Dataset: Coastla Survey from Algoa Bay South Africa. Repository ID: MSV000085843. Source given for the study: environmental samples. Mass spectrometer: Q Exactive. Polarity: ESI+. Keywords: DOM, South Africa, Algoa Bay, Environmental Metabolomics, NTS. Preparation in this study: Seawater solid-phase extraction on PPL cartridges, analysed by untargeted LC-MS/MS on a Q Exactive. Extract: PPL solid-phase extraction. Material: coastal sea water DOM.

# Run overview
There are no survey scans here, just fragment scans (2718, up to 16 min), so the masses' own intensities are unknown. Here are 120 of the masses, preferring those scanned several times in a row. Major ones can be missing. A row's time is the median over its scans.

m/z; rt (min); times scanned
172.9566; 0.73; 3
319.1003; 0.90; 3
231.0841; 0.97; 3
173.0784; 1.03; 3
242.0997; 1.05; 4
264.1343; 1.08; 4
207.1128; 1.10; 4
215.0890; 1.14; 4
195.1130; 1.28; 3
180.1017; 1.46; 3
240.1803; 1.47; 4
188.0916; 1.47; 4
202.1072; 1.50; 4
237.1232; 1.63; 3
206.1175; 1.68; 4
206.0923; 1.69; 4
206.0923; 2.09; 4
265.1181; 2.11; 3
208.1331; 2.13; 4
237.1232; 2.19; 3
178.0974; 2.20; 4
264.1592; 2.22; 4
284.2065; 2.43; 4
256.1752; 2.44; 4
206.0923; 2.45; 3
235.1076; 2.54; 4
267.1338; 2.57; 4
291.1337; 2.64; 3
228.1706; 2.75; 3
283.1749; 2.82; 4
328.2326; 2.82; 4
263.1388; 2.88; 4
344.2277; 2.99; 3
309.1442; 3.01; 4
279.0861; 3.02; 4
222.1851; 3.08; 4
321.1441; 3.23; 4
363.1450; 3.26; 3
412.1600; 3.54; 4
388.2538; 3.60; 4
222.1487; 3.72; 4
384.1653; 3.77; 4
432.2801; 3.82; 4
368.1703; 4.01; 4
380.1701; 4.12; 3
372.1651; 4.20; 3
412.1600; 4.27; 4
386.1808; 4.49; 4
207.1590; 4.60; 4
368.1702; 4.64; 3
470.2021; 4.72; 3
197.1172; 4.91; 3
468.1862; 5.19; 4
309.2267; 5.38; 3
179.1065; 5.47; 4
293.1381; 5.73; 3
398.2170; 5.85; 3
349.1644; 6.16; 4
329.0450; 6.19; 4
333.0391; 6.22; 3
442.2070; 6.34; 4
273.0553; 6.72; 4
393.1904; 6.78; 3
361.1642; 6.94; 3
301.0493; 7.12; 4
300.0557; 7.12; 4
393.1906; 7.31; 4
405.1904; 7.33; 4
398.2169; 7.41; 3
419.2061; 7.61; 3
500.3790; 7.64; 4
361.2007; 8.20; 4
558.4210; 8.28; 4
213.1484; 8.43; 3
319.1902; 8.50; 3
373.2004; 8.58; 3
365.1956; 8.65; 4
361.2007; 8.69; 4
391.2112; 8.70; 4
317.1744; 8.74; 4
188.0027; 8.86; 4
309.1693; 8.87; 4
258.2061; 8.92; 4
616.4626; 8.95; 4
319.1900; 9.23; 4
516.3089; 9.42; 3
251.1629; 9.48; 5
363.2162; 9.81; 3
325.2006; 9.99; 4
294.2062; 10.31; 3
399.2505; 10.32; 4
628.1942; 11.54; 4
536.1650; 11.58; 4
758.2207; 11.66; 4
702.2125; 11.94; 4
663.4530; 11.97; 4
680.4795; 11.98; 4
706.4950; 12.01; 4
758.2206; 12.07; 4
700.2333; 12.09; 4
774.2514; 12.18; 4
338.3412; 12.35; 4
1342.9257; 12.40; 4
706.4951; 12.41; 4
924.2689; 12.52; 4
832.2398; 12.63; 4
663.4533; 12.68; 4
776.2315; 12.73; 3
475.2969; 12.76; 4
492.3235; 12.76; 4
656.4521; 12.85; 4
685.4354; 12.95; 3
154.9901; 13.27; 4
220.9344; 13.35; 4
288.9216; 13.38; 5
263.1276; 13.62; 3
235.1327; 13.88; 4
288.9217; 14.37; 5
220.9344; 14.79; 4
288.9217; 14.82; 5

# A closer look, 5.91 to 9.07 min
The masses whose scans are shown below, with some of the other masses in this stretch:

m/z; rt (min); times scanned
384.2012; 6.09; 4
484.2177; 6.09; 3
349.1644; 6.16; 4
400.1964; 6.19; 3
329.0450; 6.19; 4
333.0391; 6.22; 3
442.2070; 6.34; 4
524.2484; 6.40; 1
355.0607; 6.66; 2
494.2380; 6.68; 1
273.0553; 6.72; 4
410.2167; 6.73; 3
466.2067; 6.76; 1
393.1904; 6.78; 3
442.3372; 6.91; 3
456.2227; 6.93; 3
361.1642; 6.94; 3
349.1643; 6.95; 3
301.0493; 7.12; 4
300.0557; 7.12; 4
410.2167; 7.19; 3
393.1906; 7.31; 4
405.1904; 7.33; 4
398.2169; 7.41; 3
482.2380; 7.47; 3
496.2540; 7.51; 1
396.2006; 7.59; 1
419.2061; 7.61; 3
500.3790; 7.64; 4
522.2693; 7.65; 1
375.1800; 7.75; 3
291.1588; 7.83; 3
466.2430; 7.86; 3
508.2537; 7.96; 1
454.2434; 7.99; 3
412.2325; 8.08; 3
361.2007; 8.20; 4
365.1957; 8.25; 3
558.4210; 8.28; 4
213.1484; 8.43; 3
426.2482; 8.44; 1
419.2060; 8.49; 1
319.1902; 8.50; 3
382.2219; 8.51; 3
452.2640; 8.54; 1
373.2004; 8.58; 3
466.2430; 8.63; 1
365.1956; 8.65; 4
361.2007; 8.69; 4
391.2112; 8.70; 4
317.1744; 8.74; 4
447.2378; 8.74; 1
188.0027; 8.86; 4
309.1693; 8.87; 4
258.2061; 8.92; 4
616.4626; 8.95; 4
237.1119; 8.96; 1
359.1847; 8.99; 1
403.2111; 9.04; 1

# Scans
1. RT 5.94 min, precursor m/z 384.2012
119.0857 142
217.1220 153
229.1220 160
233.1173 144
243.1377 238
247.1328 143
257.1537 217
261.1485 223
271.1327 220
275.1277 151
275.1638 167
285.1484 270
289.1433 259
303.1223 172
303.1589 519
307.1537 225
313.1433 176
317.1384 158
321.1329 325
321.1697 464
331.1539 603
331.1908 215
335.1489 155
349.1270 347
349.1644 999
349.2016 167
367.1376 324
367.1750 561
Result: Ion C19H30NO7+, likely [M+NH4]+ of C19H26O7; structure open. Estimated probability 0.98.
Peak formulas, by exact mass: 119.0857 C9H11+ | 217.1220 C14H17O2+ | 233.1173 C14H17O3+ | 243.1377 C16H19O2+ | 247.1328 C15H19O3+ | 257.1537 C17H21O2+ | 261.1485 C16H21O3+ | 271.1327 C17H19O3+ | 275.1277 C16H19O4+ | 275.1638 C17H23O3+ | 285.1484 C18H21O3+ | 289.1433 C17H21O4+ | 303.1223 C17H19O5+ | 303.1589 C18H23O4+ | 307.1537 C17H23O5+ (loss of C2H7NO2) | 313.1433 C19H21O4+ | 317.1384 C18H21O5+ | 321.1329 C17H21O6+ | 321.1697 C18H25O5+ (loss of CH5NO2) | 331.1539 C19H23O5+ (loss of 2 H2O + NH3) | 335.1489 C18H23O6+ | 349.1644 C19H25O6+ (loss of H2O + NH3) | 367.1750 C19H27O7+ (loss of NH3)

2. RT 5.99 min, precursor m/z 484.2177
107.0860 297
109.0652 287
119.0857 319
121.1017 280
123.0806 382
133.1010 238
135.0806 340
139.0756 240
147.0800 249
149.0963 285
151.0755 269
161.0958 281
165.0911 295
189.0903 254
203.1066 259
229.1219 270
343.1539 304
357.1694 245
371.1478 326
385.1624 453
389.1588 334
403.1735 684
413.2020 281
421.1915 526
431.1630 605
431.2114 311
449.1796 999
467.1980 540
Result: Ion C23H34NO10+, likely [M+NH4]+ of C23H30O10; structure open. Estimated probability 0.96.
Peak formulas, by exact mass: 107.0860 C8H11+ | 109.0652 C7H9O+ | 119.0857 C9H11+ | 139.0756 C8H11O2+ | 147.0800 C10H11O+ | 151.0755 C9H11O2+ | 165.0911 C10H13O2+ | 189.0903 C12H13O2+ | 203.1066 C13H15O2+ | 229.1219 C15H17O2+ | 343.1539 C20H23O5+ | 357.1694 C21H25O5+ | 389.1588 C21H25O7+ | 449.1796 C23H29O9+ (loss of H2O + NH3)

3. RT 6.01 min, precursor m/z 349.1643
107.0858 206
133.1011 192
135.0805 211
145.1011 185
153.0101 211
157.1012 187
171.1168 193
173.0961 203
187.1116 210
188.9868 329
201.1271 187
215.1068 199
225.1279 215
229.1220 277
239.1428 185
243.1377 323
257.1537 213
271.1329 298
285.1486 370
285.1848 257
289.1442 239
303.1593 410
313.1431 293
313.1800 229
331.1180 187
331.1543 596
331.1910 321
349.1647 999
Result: The ion is C19H25O6+. Estimated probability 1.00.
Peak formulas, by exact mass: 107.0858 C8H11+ | 157.1012 C12H13+ | 171.1168 C13H15+ | 187.1116 C13H15O+ | 201.1271 C14H17O+ | 215.1068 C14H15O2+ | 225.1279 C16H17O+ | 229.1220 C15H17O2+ | 239.1428 C17H19O+ | 243.1377 C16H19O2+ | 257.1537 C17H21O2+ (loss of C2H4O4) | 271.1329 C17H19O3+ (loss of C2H6O3) | 285.1486 C18H21O3+ (loss of CH2O2 + H2O) | 289.1442 C17H21O4+ (loss of C2H4O2) | 303.1593 C18H23O4+ (loss of CH2O2) | 313.1431 C19H21O4+ (loss of 2 H2O) | 331.1543 C19H23O5+ (loss of H2O) | 349.1647 C19H25O6+ precursor

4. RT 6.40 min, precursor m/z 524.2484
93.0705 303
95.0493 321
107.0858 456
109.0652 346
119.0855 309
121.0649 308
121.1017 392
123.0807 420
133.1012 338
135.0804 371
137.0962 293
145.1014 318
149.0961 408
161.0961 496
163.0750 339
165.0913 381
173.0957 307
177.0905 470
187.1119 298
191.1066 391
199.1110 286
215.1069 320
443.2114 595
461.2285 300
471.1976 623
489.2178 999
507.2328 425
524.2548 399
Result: Ion C26H38NO10+, likely [M+NH4]+ of C26H34O10; structure open. Estimated probability 0.97.
Peak formulas, by exact mass: 93.0705 C7H9+ | 95.0493 C6H7O+ | 107.0858 C8H11+ | 109.0652 C7H9O+ | 119.0855 C9H11+ | 121.0649 C8H9O+ | 137.0962 C9H13O+ | 163.0750 C10H11O2+ | 165.0913 C10H13O2+ | 177.0905 C11H13O2+ | 187.1119 C13H15O+ | 191.1066 C12H15O2+ | 199.1110 C14H15O+ | 215.1069 C14H15O2+ | 524.2548 C26H38NO10+ precursor

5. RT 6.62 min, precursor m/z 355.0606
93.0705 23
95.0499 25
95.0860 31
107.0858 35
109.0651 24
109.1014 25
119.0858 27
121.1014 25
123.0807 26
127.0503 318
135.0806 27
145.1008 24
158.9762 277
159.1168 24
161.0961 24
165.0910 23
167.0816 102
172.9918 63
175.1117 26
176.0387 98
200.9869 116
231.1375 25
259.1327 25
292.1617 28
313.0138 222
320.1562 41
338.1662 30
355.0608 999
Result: Ion C16H17Cl2N2O3+, likely [M+H]+ of C16H16Cl2N2O3; structure open. Estimated probability 0.89. Class: Benzene and substituted derivatives.
Peak formulas, by exact mass: 93.0705 C7H9+ | 95.0499 C6H7O+ | 95.0860 C7H11+ | 107.0858 C8H11+ | 109.0651 C7H9O+ | 109.1014 C8H13+ | 119.0858 C9H11+ | 127.0503 C5H7N2O2+ | 158.9762 C7H5Cl2+ | 165.0910 C10H13O2+ | 167.0816 C8H11N2O2+ | 172.9918 C8H7Cl2+ | 175.1117 C12H15O+ | 176.0387 C11H9Cl+• | 200.9869 C9H7Cl2O+ | 313.0138 C13H11Cl2N2O3+ (loss of C3H6) | 355.0608 C16H17Cl2N2O3+ precursor

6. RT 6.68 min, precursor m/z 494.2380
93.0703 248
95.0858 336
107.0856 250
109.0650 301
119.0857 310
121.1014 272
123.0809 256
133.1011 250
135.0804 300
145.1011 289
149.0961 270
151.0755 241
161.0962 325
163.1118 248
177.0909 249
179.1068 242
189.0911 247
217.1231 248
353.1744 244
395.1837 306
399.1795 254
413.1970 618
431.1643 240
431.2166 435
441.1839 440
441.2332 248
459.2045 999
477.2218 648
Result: The ion is C25H36NO9+. Estimated probability 0.99.
Peak formulas, by exact mass: 93.0703 C7H9+ | 95.0858 C7H11+ | 107.0856 C8H11+ | 109.0650 C7H9O+ | 119.0857 C9H11+ | 151.0755 C9H11O2+ | 163.1118 C11H15O+ | 177.0909 C11H13O2+ | 179.1068 C11H15O2+ | 189.0911 C12H13O2+ | 217.1231 C14H17O2+ | 353.1744 C22H25O4+ | 399.1795 C23H27O6+ | 413.1970 C24H29O6+ | 431.2166 C20H33NO9+•

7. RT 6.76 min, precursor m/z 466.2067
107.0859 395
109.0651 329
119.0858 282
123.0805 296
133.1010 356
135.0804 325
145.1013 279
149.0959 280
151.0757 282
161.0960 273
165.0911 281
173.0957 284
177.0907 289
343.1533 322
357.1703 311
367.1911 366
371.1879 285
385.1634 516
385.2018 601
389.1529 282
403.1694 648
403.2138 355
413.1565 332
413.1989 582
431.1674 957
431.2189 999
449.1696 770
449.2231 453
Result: Best ion formula, uncertain: C23H32NO9+. Estimated probability 0.56.
Peak formulas, by exact mass: 107.0859 C8H11+ | 109.0651 C7H9O+ | 119.0858 C9H11+ | 151.0757 C9H11O2+ | 165.0911 C10H13O2+ | 177.0907 C11H13O2+ | 343.1533 C20H23O5+ | 357.1703 C21H25O5+

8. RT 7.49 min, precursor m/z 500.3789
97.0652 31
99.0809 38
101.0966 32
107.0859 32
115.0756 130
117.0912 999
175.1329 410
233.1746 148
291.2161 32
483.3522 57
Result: Likely PPG (8), CC(O)COC(C)COC(C)COC(C)COC(C)COC(C)COC(C)COC(C)CO (C24H50O9, [M+NH4]+). Estimated probability 0.75. Class: Organooxygen compounds.
Peak formulas, by exact mass: 115.0756 C6H11O2+ | 117.0912 C6H13O2+ | 175.1329 C9H19O3+ | 233.1746 C12H25O4+ | 483.3522 C24H51O9+ (loss of NH3)
Ranked candidates for C24H50O9 [M+NH4]+: PPG (8), CC(O)COC(C)COC(C)COC(C)COC(C)COC(C)COC(C)COC(C)CO: 0.75 | OCCCOCCCOCCCOCCCOCCCOCCCOCCCOCCCO: 0.05 | CC(O)COC(C)COC(C)COC(C)COCC(C)OCC(C)OCC(C)OCC(C)O: 0.04 | not listed: 0.16

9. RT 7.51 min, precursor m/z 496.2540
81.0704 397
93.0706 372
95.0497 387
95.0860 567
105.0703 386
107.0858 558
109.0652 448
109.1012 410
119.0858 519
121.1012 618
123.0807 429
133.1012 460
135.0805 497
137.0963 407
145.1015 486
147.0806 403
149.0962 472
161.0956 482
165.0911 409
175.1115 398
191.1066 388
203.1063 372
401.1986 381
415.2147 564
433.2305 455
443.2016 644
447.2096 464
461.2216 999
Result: The ion is C25H38NO9+. Estimated probability 0.99.
Peak formulas, by exact mass: 81.0704 C6H9+ | 93.0706 C7H9+ | 95.0497 C6H7O+ | 95.0860 C7H11+ | 105.0703 C8H9+ | 107.0858 C8H11+ | 109.0652 C7H9O+ | 109.1012 C8H13+ | 119.0858 C9H11+ | 137.0963 C9H13O+ | 147.0806 C10H11O+ | 165.0911 C10H13O2+ | 175.1115 C12H15O+ | 191.1066 C12H15O2+ | 203.1063 C13H15O2+ | 433.2305 C20H35NO9+•

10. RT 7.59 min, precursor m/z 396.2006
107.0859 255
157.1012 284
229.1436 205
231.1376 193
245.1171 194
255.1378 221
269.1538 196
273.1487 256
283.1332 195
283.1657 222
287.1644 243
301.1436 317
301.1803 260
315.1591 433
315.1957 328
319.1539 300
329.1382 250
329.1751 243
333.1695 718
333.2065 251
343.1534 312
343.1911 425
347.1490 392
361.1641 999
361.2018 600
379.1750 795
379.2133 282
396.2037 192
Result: Ion C20H30NO7+, likely [M+NH4]+ of C20H26O7; structure open. This scan alone may not settle the call. Estimated probability 0.88.
Peak formulas, by exact mass: 107.0859 C8H11+ | 157.1012 C12H13+ | 229.1436 C12H21O4+ | 231.1376 C15H19O2+ | 245.1171 C15H17O3+ | 255.1378 C17H19O2+ | 269.1538 C18H21O2+ | 273.1487 C17H21O3+ | 283.1332 C18H19O3+ | 287.1644 C18H23O3+ | 301.1436 C18H21O4+ | 301.1803 C19H25O3+ (loss of CH5NO4) | 315.1591 C19H23O4+ | 319.1539 C18H23O5+ (loss of C2H7NO2) | 329.1382 C19H21O5+ | 333.1695 C19H25O5+ (loss of CH5NO2) | 343.1534 C20H23O5+ (loss of 2 H2O + NH3) | 347.1490 C19H23O6+ | 361.1641 C20H25O6+ (loss of H2O + NH3) | 379.1750 C20H27O7+ (loss of NH3) | 396.2037 C20H30NO7+ precursor

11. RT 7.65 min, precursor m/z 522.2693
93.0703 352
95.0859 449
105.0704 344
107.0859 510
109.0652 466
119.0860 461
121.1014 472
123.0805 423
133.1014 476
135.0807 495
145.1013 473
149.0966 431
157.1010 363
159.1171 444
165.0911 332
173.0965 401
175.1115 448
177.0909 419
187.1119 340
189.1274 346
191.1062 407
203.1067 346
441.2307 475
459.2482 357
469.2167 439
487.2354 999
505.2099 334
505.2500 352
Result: Ion C27H40NO9+, likely [M+NH4]+ of C27H36O9; structure open. Estimated probability 0.95.
Peak formulas, by exact mass: 93.0703 C7H9+ | 95.0859 C7H11+ | 105.0704 C8H9+ | 107.0859 C8H11+ | 109.0652 C7H9O+ | 119.0860 C9H11+ | 157.1010 C12H13+ | 165.0911 C10H13O2+ | 175.1115 C12H15O+ | 177.0909 C11H13O2+ | 187.1119 C13H15O+ | 189.1274 C13H17O+ | 191.1062 C12H15O2+ | 203.1067 C13H15O2+

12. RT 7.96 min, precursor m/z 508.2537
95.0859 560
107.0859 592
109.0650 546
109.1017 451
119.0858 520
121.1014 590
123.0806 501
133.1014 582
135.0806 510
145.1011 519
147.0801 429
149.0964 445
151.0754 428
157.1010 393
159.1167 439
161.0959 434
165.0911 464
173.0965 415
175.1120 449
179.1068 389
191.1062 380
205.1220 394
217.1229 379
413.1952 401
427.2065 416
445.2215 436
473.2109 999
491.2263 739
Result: Ion C26H38NO9+, likely [M+NH4]+ of C26H34O9; structure open. Estimated probability 0.98.
Peak formulas, by exact mass: 95.0859 C7H11+ | 107.0859 C8H11+ | 109.0650 C7H9O+ | 109.1017 C8H13+ | 119.0858 C9H11+ | 147.0801 C10H11O+ | 151.0754 C9H11O2+ | 157.1010 C12H13+ | 165.0911 C10H13O2+ | 175.1120 C12H15O+ | 179.1068 C11H15O2+ | 191.1062 C12H15O2+ | 205.1220 C13H17O2+ | 217.1229 C14H17O2+ | 413.1952 C24H29O6+ | 445.2215 C25H33O7+ (loss of CH5NO2) | 491.2263 C26H35O9+ (loss of NH3)

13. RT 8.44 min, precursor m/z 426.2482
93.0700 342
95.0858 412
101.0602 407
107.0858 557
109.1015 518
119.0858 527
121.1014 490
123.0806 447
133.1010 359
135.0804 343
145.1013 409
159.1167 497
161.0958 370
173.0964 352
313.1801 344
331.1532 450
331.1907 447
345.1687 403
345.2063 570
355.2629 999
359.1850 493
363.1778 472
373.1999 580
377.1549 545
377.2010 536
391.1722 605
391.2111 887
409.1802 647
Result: Best ion formula, uncertain: C22H36NO7+. Estimated probability 0.60.
Peak formulas, by exact mass: 93.0700 C7H9+ | 95.0858 C7H11+ | 101.0602 C5H9O2+ | 107.0858 C8H11+ | 109.1015 C8H13+ | 119.0858 C9H11+ | 313.1801 C20H25O3+ | 331.1532 C19H23O5+ | 331.1907 C20H27O4+ | 345.1687 C20H25O5+ | 345.2063 C21H29O4+ | 359.1850 C21H27O5+ | 373.1999 C22H29O5+ (loss of 2 H2O + NH3) | 391.2111 C22H31O6+ (loss of H2O + NH3)

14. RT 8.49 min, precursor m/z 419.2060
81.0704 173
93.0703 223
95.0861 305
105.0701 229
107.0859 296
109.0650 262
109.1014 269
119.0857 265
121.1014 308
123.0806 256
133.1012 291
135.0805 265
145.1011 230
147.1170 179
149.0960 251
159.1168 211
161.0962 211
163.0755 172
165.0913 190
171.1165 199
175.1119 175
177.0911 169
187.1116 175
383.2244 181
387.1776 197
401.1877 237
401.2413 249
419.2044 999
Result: Ion C23H31O7+, likely [M+H]+ of C23H30O7; structure open. Estimated probability 0.84.
Peak formulas, by exact mass: 81.0704 C6H9+ | 93.0703 C7H9+ | 95.0861 C7H11+ | 105.0701 C8H9+ | 107.0859 C8H11+ | 109.0650 C7H9O+ | 109.1014 C8H13+ | 119.0857 C9H11+ | 147.1170 C11H15+ | 163.0755 C10H11O2+ | 165.0913 C10H13O2+ | 171.1165 C13H15+ | 175.1119 C12H15O+ | 177.0911 C11H13O2+ | 187.1116 C13H15O+ | 419.2044 C23H31O7+ precursor

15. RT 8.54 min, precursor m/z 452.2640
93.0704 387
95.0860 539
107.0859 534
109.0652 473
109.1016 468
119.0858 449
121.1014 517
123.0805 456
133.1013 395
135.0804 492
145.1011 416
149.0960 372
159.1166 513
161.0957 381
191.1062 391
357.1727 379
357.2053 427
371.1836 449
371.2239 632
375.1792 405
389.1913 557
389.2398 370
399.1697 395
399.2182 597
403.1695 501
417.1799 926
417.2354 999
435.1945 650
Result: Best ion formula, uncertain: C24H38NO7+. Estimated probability 0.58.
Peak formulas, by exact mass: 93.0704 C7H9+ | 95.0860 C7H11+ | 107.0859 C8H11+ | 109.0652 C7H9O+ | 109.1016 C8H13+ | 119.0858 C9H11+ | 191.1062 C12H15O2+ | 357.2053 C22H29O4+ | 375.1792 C21H27O6+

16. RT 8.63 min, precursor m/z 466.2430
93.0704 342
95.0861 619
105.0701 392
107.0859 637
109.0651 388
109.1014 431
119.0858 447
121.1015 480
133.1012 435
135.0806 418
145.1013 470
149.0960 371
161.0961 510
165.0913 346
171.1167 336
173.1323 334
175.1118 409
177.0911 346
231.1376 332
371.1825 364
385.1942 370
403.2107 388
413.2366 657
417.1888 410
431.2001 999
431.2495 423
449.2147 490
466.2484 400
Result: Ion C24H36NO8+, likely [M+NH4]+ of C24H32O8; structure open. Estimated probability 0.95.
Peak formulas, by exact mass: 93.0704 C7H9+ | 95.0861 C7H11+ | 105.0701 C8H9+ | 107.0859 C8H11+ | 109.0651 C7H9O+ | 109.1014 C8H13+ | 119.0858 C9H11+ | 165.0913 C10H13O2+ | 171.1167 C13H15+ | 173.1323 C13H17+ | 175.1118 C12H15O+ | 177.0911 C11H13O2+ | 231.1376 C15H19O2+ | 403.2107 C23H31O6+ (loss of CH5NO2) | 466.2484 C24H36NO8+ precursor

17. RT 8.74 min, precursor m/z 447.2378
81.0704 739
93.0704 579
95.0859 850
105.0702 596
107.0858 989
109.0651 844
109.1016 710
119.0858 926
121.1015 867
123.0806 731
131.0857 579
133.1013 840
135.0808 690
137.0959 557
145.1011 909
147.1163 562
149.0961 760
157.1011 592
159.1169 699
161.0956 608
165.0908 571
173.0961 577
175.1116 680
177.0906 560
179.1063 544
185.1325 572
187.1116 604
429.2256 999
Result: Ion C25H35O7+, likely [M+H]+ of C25H34O7; structure open. Estimated probability 0.85.
Peak formulas, by exact mass: 81.0704 C6H9+ | 93.0704 C7H9+ | 95.0859 C7H11+ | 105.0702 C8H9+ | 107.0858 C8H11+ | 109.0651 C7H9O+ | 109.1016 C8H13+ | 119.0858 C9H11+ | 131.0857 C10H11+ | 137.0959 C9H13O+ | 147.1163 C11H15+ | 157.1011 C12H13+ | 165.0908 C10H13O2+ | 175.1116 C12H15O+ | 177.0906 C11H13O2+ | 179.1063 C11H15O2+ | 185.1325 C14H17+ | 187.1116 C13H15O+

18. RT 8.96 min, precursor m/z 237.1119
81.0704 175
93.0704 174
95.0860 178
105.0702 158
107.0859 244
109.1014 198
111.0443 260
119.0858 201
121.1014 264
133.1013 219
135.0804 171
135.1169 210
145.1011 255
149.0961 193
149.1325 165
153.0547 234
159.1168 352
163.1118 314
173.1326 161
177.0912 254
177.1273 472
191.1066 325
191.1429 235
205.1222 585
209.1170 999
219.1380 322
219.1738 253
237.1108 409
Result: The ion is C13H17O4+. This scan alone may not settle the call. Estimated probability 0.97.
Peak formulas, by exact mass: 81.0704 C6H9+ | 93.0704 C7H9+ | 95.0860 C7H11+ | 105.0702 C8H9+ | 107.0859 C8H11+ | 109.1014 C8H13+ | 111.0443 C6H7O2+ | 119.0858 C9H11+ | 135.1169 C10H15+ | 149.1325 C11H17+ (loss of C2O4) | 153.0547 C8H9O3+ (loss of C5H8O) | 163.1118 C11H15O+ (loss of C2H2O3) | 177.0912 C11H13O2+ (loss of C2H4O2) | 191.1066 C12H15O2+ (loss of CH2O2) | 209.1170 C12H17O3+ (loss of CO) | 237.1108 C13H17O4+ precursor

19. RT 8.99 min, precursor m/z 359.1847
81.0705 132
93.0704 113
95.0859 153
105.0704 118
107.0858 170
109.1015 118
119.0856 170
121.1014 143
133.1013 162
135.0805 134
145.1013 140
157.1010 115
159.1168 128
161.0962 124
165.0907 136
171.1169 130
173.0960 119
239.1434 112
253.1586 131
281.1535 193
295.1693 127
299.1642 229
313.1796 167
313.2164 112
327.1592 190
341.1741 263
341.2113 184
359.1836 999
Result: Best ion formula, uncertain: C21H27O5+. This scan alone may not settle the call. Estimated probability 0.88.
Peak formulas, by exact mass: 81.0705 C6H9+ | 93.0704 C7H9+ | 95.0859 C7H11+ | 105.0704 C8H9+ | 107.0858 C8H11+ | 109.1015 C8H13+ | 119.0856 C9H11+ | 157.1010 C12H13+ | 165.0907 C10H13O2+ | 171.1169 C13H15+ | 239.1434 C17H19O+ | 253.1586 C18H21O+ | 281.1535 C19H21O2+ (loss of C2H6O3) | 295.1693 C20H23O2+ (loss of CH2O2 + H2O) | 299.1642 C19H23O3+ (loss of C2H4O2) | 313.1796 C20H25O3+ (loss of CH2O2) | 327.1592 C20H23O4+ (loss of CH4O) | 341.1741 C21H25O4+ (loss of H2O) | 359.1836 C21H27O5+ precursor

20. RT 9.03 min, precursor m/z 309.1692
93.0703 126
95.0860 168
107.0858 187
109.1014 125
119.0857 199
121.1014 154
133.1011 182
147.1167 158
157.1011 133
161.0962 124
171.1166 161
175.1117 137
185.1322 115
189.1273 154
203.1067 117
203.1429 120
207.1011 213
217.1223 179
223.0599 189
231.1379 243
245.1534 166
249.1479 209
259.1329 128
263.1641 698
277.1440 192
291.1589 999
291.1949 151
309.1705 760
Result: The ion is C17H25O5+. This scan alone may not settle the call. Estimated probability 0.93.
Peak formulas, by exact mass: 93.0703 C7H9+ | 95.0860 C7H11+ | 107.0858 C8H11+ | 109.1014 C8H13+ | 119.0857 C9H11+ | 147.1167 C11H15+ | 157.1011 C12H13+ | 171.1166 C13H15+ | 175.1117 C12H15O+ | 185.1322 C14H17+ | 189.1273 C13H17O+ | 203.1067 C13H15O2+ | 203.1429 C14H19O+ | 207.1011 C12H15O3+ | 217.1223 C14H17O2+ (loss of C3H8O3) | 223.0599 C11H11O5+ (loss of C6H14) | 231.1379 C15H19O2+ (loss of C2H6O3) | 245.1534 C16H21O2+ (loss of CH2O2 + H2O) | 249.1479 C15H21O3+ (loss of C2H4O2) | 259.1329 C16H19O3+ | 263.1641 C16H23O3+ (loss of CH2O2) | 277.1440 C16H21O4+ (loss of CH4O) | 291.1589 C17H23O4+ (loss of H2O) | 309.1705 C17H25O5+ precursor

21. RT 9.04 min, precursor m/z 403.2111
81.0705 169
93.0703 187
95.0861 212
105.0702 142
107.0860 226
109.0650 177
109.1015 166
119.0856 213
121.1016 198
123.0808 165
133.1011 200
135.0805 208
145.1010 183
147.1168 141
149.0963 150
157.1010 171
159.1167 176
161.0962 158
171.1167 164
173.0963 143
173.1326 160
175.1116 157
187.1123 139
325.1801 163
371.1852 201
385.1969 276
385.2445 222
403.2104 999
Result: The ion is C23H31O6+. Estimated probability 0.99.
Peak formulas, by exact mass: 81.0705 C6H9+ | 93.0703 C7H9+ | 95.0861 C7H11+ | 105.0702 C8H9+ | 107.0860 C8H11+ | 109.0650 C7H9O+ | 109.1015 C8H13+ | 119.0856 C9H11+ | 147.1168 C11H15+ | 157.1010 C12H13+ | 171.1167 C13H15+ | 173.1326 C13H17+ | 175.1116 C12H15O+ | 187.1123 C13H15O+ | 325.1801 C21H25O3+ (loss of C2H6O3) | 371.1852 C22H27O5+ (loss of CH4O) | 403.2104 C23H31O6+ precursor

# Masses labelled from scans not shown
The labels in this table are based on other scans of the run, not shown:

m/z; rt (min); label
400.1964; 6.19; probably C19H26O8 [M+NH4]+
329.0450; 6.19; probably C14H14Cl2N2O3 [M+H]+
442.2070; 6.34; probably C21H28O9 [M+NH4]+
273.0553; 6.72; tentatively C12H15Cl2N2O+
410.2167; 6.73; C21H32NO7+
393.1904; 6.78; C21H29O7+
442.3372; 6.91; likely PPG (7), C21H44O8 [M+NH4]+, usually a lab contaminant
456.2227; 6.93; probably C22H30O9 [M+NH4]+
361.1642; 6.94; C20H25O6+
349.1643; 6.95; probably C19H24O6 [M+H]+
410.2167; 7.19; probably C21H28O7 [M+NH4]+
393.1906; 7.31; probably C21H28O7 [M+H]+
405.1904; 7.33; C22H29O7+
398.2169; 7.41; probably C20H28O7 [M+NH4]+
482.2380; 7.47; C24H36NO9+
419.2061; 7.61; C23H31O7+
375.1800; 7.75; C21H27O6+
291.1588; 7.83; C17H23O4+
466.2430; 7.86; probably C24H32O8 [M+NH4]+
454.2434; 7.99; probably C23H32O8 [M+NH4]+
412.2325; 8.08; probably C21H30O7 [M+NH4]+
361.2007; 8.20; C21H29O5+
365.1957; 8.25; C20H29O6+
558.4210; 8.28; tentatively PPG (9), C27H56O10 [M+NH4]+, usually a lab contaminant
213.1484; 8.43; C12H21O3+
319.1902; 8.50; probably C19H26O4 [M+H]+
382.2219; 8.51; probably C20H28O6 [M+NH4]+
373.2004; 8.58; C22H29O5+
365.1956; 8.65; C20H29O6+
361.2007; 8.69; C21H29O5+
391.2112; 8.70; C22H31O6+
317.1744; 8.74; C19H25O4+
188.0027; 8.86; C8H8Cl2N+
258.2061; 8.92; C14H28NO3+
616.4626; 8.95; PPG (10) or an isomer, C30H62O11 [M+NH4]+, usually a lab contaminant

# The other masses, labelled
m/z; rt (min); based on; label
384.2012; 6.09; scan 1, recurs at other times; probably C19H26O7 [M+NH4]+ (perhaps background, or a peak's tail)
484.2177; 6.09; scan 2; probably C23H30O10 [M+NH4]+
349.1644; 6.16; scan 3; C19H25O6+
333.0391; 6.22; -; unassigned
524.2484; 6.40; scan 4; probably C26H34O10 [M+NH4]+
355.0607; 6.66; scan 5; probably C16H16Cl2N2O3 [M+H]+
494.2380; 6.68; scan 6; C25H36NO9+
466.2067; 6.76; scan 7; tentatively C23H32NO9+
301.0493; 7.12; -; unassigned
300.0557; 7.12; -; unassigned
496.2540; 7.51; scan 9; C25H38NO9+
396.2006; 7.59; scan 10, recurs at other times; probably C20H26O7 [M+NH4]+ (perhaps background, or a peak's tail)
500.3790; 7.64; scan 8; likely PPG (8), C24H50O9 [M+NH4]+, usually a lab contaminant
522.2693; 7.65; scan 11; probably C27H36O9 [M+NH4]+
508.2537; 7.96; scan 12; probably C26H34O9 [M+NH4]+
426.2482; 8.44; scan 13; tentatively C22H36NO7+
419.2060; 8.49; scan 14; probably C23H30O7 [M+H]+
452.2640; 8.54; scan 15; tentatively C24H38NO7+
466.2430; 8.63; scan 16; probably C24H32O8 [M+NH4]+
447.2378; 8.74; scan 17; probably C25H34O7 [M+H]+
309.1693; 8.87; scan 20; probably C17H25O5+
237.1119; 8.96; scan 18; probably C13H17O4+
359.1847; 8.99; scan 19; tentatively C21H27O5+
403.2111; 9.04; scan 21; C23H31O6+